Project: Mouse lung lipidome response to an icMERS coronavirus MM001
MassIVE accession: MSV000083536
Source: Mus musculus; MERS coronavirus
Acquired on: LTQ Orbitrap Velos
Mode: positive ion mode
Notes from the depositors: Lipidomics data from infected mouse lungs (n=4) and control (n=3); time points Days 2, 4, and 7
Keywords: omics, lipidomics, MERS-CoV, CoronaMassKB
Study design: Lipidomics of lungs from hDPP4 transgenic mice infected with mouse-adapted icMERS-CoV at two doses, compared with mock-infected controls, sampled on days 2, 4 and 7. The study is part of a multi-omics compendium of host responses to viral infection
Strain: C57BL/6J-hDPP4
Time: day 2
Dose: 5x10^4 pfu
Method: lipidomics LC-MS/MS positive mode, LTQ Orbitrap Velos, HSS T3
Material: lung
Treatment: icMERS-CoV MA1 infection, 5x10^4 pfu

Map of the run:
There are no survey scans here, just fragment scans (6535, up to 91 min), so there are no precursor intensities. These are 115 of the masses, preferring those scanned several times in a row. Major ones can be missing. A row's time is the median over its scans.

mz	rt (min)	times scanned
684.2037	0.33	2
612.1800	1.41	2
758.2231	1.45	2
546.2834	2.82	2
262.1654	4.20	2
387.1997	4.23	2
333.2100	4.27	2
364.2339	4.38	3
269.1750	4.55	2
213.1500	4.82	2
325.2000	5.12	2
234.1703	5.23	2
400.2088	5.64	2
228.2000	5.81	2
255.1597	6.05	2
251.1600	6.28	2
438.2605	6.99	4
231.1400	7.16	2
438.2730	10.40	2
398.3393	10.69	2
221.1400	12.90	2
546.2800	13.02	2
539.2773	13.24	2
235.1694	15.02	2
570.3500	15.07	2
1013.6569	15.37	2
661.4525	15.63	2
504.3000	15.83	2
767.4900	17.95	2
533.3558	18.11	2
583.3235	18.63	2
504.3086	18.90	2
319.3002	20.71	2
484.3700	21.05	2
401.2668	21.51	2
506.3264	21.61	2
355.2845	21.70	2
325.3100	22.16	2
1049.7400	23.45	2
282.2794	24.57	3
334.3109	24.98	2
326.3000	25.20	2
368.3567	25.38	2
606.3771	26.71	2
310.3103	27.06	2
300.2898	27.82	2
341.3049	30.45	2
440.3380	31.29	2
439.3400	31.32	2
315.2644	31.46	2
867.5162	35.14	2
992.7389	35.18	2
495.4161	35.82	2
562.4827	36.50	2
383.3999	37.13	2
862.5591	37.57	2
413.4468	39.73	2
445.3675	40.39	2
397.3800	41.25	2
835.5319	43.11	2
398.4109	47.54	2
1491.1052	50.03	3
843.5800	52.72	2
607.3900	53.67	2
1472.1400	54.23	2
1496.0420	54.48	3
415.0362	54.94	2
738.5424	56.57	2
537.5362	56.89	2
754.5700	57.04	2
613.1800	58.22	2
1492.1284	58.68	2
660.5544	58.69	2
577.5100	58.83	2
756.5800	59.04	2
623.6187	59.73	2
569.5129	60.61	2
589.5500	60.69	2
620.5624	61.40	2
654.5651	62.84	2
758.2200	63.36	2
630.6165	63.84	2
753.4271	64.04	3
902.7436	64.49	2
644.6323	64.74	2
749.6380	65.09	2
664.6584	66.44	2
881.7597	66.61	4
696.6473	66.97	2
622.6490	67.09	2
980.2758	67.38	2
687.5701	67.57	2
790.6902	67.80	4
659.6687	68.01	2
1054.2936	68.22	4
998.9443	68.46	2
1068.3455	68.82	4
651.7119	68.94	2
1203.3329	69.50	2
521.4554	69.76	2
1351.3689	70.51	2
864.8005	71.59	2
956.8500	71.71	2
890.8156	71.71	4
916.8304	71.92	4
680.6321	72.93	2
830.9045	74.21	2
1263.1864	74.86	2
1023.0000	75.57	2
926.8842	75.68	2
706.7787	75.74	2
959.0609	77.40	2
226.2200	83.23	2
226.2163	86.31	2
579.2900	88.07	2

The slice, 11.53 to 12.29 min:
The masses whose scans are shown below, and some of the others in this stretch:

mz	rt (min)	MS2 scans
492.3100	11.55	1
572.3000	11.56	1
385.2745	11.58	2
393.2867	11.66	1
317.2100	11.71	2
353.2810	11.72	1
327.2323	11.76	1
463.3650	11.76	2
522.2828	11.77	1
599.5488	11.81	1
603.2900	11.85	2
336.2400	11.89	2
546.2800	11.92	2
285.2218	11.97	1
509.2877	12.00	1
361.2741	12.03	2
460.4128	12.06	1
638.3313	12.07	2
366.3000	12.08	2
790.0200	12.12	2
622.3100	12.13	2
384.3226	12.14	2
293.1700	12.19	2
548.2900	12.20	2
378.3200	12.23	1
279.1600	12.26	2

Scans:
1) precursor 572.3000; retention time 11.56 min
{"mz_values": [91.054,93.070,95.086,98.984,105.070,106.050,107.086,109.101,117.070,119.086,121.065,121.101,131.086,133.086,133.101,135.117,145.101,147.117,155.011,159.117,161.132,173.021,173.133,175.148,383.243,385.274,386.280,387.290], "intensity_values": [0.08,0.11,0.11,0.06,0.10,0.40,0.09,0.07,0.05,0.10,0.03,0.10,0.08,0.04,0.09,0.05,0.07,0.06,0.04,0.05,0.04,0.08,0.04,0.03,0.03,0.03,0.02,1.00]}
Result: Probably LPS 22:5, C28H46NO9P, as [M+H]+.
Peak formulas, by exact mass:
  91.054 C7H7+
  93.070 C7H9+
  95.086 C7H11+
  98.984 H4O4P+
  105.070 C8H9+
  106.050 C3H8NO3+
  107.086 C8H11+
  109.101 C8H13+
  117.070 C9H9+
  119.086 C9H11+
  121.101 C9H13+
  131.086 C10H11+
  133.086 C6H13O3+
  133.101 C10H13+
  135.117 C10H15+
  145.101 C11H13+
  147.117 C11H15+
  159.117 C12H15+
  173.021 C3H10O6P+
  387.290 C25H39O3+

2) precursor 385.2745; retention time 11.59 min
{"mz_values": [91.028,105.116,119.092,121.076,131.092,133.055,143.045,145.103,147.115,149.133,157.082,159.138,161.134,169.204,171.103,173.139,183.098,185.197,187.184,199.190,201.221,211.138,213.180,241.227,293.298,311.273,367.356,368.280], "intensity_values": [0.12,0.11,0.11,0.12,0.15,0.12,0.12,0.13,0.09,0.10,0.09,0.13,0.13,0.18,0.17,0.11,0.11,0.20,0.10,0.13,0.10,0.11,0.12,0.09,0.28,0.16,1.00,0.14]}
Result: Composition C25H37O3+; not identified further. This scan alone may not settle the call. Much of the strong signal is not assigned to this ion.

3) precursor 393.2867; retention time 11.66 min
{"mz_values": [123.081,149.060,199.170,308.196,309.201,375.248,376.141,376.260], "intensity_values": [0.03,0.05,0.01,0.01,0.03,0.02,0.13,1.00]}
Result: Losses from the precursor: NH3 to 376.260. Tentative formulas, best first: C21H37N4O3+ 0.84. If right, neutral C21H36N4O3, [M+H]+. If C21H37N4O3+: assigned ions: 376.260 C21H34N3O3+, 149.060 C9H9O2+.

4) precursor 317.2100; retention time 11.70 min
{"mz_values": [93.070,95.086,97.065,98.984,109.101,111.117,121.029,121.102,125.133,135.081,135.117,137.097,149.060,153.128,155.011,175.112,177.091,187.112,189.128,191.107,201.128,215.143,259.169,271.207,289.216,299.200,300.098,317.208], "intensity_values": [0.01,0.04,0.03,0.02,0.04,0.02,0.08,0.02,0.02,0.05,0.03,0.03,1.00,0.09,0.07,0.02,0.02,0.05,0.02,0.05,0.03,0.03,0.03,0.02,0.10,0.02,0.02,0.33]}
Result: Composition C20H29O3+; not identified further.
Peak formulas, by exact mass:
  95.086 C7H11+
  109.101 C8H13+
  121.029 C7H5O2+
  135.081 C9H11O+
  149.060 C9H9O2+
  153.128 C10H17O+
  187.112 C13H15O+
  191.107 C12H15O2+
  289.216 C19H29O2+ (CO lost)
  317.208 C20H29O3+ (precursor)

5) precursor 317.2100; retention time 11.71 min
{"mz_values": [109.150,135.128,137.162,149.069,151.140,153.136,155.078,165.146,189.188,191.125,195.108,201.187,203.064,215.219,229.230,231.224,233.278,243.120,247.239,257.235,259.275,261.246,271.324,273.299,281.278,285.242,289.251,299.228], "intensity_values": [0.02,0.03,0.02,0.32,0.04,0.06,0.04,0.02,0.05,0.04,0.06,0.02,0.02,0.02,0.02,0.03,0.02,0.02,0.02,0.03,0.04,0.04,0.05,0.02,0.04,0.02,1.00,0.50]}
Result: Composition C20H29O3+; not identified further. This scan alone may not settle the call. Much of the strong signal is not assigned to this ion.

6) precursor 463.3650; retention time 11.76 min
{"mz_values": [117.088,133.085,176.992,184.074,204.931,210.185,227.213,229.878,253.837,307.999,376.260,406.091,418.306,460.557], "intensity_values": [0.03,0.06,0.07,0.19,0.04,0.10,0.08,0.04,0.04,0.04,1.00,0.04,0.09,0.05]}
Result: Tentative formulas, best first: C26H47N4O3+ 0.15.

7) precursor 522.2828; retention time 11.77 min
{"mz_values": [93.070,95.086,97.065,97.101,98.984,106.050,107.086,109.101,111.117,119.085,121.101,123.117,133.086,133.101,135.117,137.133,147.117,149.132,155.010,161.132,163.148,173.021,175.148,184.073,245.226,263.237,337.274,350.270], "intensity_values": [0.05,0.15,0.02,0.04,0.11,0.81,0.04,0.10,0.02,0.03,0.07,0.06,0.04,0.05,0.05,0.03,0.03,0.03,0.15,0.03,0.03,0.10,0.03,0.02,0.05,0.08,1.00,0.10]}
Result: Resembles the [M+H]+ spectrum of LPS 18:0 (m/z 526.3139); the precursor differs by -H4. (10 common, 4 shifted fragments) Formula C24H44NO9P, [M+H]+. Suggests four fewer hydrogens (two more double bonds or rings). The link is tentative.
Peak formulas, by exact mass:
  93.070 C7H9+
  95.086 C7H11+
  97.101 C7H13+
  98.984 H4O4P+
  106.050 C3H8NO3+
  109.101 C8H13+
  119.085 C9H11+
  123.117 C9H15+
  133.086 C6H13O3+
  155.010 C3H8O5P+
  173.021 C3H10O6P+
  184.073 C5H15NO4P+
  263.237 C18H31O+
  337.274 C21H37O3+
  350.270 C21H36NO3+

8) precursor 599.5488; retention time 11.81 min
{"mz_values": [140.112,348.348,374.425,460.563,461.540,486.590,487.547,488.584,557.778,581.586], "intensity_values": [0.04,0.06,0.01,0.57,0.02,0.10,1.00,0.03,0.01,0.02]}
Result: Likely inorganic or metal-containing ion.

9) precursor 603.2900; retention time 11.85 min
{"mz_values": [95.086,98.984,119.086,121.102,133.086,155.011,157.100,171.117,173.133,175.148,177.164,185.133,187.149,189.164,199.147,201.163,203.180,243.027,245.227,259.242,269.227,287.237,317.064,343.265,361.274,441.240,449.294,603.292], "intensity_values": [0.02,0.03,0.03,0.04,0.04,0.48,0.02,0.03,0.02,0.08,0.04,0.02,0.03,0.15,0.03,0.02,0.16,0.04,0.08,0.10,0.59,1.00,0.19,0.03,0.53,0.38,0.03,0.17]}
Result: A weak lead: LPI 20:4, C29H49O12P, [M+H-H2O]+.
Peak formulas, by exact mass:
  155.011 C3H8O5P+
  175.148 C13H19+
  189.164 C14H21+
  203.180 C15H23+
  245.227 C18H29+
  259.242 C19H31+
  269.227 C20H29+
  287.237 C20H31O+
  361.274 C23H37O3+
  441.240 C23H38O6P+
  603.292 C29H48O11P+ (precursor)

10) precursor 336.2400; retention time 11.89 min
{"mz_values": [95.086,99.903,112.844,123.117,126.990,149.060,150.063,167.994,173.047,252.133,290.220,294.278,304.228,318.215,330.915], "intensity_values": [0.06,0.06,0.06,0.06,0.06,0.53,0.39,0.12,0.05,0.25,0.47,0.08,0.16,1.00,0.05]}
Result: Small ions: 123.117 C9H15+, 95.086 C7H11+.

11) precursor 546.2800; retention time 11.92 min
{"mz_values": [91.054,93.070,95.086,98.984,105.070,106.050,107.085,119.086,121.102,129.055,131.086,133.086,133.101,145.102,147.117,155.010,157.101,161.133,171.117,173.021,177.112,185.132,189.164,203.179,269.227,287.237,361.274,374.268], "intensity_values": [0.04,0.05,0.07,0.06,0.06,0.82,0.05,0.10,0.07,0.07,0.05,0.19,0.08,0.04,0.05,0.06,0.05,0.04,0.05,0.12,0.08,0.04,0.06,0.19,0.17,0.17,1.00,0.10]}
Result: Lipid LPS 20:4 (C26H44NO9P, [M+H]+); chains and positions are not fixed.
Peak formulas, by exact mass:
  91.054 C7H7+
  93.070 C7H9+
  95.086 C7H11+
  98.984 H4O4P+
  105.070 C8H9+
  106.050 C3H8NO3+
  107.085 C8H11+
  119.086 C9H11+
  121.102 C9H13+
  129.055 C6H9O3+
  131.086 C10H11+
  133.086 C6H13O3+
  133.101 C10H13+
  147.117 C11H15+
  155.010 C3H8O5P+
  157.101 C12H13+
  161.133 C12H17+
  171.117 C13H15+
  173.021 C3H10O6P+
  177.112 C8H17O4+
  185.132 C14H17+
  189.164 C14H21+
  203.179 C15H23+
  269.227 C20H29+
  287.237 C20H31O+
  361.274 C23H37O3+
  374.268 C23H36NO3+

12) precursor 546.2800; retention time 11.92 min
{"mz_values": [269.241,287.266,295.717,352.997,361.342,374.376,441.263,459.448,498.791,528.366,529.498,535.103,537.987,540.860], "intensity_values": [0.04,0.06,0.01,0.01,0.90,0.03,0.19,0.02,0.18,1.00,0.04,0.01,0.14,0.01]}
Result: Composition C26H45NO9P+; not identified further. This scan alone may not settle the call. Much of the strong signal is not assigned to this ion.

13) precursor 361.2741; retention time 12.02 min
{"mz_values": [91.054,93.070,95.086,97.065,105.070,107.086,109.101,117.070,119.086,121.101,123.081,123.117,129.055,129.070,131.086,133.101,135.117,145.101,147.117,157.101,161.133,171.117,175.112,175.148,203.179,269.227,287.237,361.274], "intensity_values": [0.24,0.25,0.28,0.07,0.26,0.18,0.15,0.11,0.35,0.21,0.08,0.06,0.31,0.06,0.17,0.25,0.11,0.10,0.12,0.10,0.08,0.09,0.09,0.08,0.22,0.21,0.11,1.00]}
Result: Composition C23H37O3+; not identified further.
Peak formulas, by exact mass:
  91.054 C7H7+
  93.070 C7H9+
  95.086 C7H11+
  97.065 C6H9O+
  105.070 C8H9+
  107.086 C8H11+
  109.101 C8H13+
  117.070 C9H9+
  119.086 C9H11+
  121.101 C9H13+
  123.081 C8H11O+
  123.117 C9H15+
  129.055 C6H9O3+
  129.070 C10H9+
  131.086 C10H11+
  133.101 C10H13+
  135.117 C10H15+
  145.101 C11H13+
  147.117 C11H15+
  157.101 C12H13+
  161.133 C12H17+
  171.117 C13H15+
  175.112 C12H15O+
  175.148 C13H19+
  203.179 C15H23+
  269.227 C20H29+ (C3H8O3 lost)
  287.237 C20H31O+ (C3H6O2 lost)
  361.274 C23H37O3+ (precursor)

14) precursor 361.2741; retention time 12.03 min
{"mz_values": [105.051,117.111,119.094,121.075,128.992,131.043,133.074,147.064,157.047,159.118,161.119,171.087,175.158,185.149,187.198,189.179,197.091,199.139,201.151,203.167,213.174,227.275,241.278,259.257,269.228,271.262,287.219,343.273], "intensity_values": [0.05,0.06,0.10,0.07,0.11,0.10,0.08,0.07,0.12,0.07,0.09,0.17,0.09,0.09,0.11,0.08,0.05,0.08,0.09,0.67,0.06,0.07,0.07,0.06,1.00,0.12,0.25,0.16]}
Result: Best ion formula, uncertain: C23H37O3+. Much of the strong signal is not assigned to this ion.

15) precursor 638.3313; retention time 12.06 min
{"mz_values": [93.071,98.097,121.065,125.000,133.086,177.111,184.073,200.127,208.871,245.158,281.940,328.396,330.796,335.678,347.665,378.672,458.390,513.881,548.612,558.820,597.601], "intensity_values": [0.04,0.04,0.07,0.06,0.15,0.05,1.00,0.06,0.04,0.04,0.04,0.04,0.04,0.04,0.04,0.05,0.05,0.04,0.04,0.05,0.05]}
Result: Tentative formulas, best first: C29H53NO12P+ 0.21.

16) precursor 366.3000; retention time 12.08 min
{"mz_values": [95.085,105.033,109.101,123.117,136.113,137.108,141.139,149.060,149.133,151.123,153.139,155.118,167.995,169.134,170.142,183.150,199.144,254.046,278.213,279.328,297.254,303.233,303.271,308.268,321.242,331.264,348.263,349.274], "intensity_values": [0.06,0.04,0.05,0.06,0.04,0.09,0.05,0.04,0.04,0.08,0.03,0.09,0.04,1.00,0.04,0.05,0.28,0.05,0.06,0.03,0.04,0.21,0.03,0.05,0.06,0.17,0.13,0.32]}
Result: Best ion formula, uncertain: C22H40NO3+.

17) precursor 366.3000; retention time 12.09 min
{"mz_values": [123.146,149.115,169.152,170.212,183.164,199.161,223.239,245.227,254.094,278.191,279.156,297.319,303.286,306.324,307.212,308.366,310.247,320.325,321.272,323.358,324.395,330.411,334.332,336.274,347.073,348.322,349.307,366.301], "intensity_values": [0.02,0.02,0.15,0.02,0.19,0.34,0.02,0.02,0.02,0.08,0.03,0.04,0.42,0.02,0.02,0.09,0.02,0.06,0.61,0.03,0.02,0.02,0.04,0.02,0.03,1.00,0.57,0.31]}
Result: Best ion formula, uncertain: C22H40NO3+. This scan alone may not settle the call. Much of the strong signal is not assigned to this ion.

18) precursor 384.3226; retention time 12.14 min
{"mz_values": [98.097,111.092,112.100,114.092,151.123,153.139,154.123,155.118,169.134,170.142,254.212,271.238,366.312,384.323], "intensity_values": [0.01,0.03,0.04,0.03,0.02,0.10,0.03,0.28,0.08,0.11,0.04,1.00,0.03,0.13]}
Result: Tentative formulas, best first: C21H42N3O3+ 0.79. If right, neutral C21H41N3O3, [M+H]+. If C21H42N3O3+: assigned product ions: 271.238 C15H31N2O2+, 169.134 C9H17N2O+, 155.118 C8H15N2O+, 153.139 C9H17N2+.

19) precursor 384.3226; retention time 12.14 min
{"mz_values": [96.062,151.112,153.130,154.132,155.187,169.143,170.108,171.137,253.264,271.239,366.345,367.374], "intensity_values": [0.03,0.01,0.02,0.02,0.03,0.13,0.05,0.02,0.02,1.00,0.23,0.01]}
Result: Tentative formulas, best first: C21H42N3O3+ 0.14.

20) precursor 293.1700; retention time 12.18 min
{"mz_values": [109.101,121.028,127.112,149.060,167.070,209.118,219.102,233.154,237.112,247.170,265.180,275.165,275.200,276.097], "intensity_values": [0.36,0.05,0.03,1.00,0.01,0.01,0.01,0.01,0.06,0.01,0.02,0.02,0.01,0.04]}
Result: Small ions: 109.101 C8H13+. Tentative formulas, best first: C12H25N2O6+ 0.34.

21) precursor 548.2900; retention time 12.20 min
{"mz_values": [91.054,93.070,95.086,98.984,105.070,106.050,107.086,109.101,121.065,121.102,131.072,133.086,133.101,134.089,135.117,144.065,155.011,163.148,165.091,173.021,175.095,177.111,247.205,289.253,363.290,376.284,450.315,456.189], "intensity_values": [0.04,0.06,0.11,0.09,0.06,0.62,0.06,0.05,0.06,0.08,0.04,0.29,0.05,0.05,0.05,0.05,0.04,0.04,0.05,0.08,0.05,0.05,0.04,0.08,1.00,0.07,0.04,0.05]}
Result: Small ions: 133.101 C10H13+, 121.102 C9H13+, 109.101 C8H13+, 107.086 C8H11+, 106.050 C3H8NO3+, 105.070 C8H9+, 95.086 C7H11+, 93.070 C7H9+.

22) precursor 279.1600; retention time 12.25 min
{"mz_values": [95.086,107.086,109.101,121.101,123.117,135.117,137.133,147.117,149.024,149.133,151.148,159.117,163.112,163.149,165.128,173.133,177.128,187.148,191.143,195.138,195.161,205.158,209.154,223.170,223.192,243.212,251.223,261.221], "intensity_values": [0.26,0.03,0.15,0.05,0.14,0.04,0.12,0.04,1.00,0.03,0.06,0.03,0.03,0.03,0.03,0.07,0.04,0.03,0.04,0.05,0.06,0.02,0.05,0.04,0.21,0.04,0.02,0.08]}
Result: Likely formula C16H22O4 ([M+H]+, ion C16H23O4+). Likely class: Benzene and substituted derivatives. This scan alone may not settle the call.
Peak formulas, by exact mass:
  95.086 C7H11+
  109.101 C8H13+
  121.101 C9H13+
  123.117 C9H15+
  135.117 C10H15+
  137.133 C10H17+
  147.117 C11H15+
  149.024 C8H5O3+
  151.148 C11H19+
  173.133 C13H17+
  191.143 C13H19O+ (C3H4O3 lost)
  195.138 C12H19O2+ (C4H4O2 lost)
  209.154 C13H21O2+ (C3H2O2 lost)
Candidates for C16H22O4 [M+H]+, with the chance of each:
  Dibutyl phthalate, CCCCOC(=O)c1ccccc1C(=O)OCCCC (22%)
  Diisobutyl phthalate, CC(C)COC(=O)c1ccccc1C(=O)OCC(C)C (12%)
  Octyl hydrogen phthalate, CCCCCCCCOC(=O)c1ccccc1C(=O)O (7%)
  MEHP, CCCCC(CC)COC(=O)c1ccccc1C(=O)O (6%)
  other (53%)

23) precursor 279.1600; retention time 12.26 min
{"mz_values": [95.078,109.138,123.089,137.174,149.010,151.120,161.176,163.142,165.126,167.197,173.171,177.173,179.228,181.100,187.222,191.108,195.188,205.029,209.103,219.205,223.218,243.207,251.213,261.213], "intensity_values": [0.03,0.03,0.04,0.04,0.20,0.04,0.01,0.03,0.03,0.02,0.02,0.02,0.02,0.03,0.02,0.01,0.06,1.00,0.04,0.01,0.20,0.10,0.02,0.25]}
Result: Composition C16H23O4+; not identified further. This scan alone may not settle the call. Much of the strong signal is not assigned to this ion.

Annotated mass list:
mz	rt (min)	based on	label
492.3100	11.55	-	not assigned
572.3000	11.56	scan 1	likely LPS 22:5, C28H46NO9P [M+H]+
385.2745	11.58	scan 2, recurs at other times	probably C25H37O3+ (the spectrum may be mixed) (perhaps background, or a peak's tail)
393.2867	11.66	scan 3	not assigned
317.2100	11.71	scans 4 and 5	C20H29O3+
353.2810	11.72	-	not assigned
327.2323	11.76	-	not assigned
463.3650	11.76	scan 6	not assigned
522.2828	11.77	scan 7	probably C24H44NO9P [M+H]+
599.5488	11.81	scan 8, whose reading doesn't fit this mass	not assigned
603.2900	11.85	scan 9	tentatively LPI 20:4, C29H49O12P [M+H-H2O]+
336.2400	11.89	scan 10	not assigned
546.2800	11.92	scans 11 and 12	LPS 20:4, C26H44NO9P [M+H]+
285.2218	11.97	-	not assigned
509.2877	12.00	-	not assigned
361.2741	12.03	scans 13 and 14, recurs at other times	C23H37O3+ (perhaps background, or a peak's tail)
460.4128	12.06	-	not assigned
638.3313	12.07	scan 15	not assigned
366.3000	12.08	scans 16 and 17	tentatively C22H40NO3+
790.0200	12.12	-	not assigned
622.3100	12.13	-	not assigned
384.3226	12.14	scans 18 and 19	not assigned
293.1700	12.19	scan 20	not assigned
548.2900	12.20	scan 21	not assigned
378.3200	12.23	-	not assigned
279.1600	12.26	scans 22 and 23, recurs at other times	probably C16H22O4 [M+H]+ (perhaps background, or a peak's tail)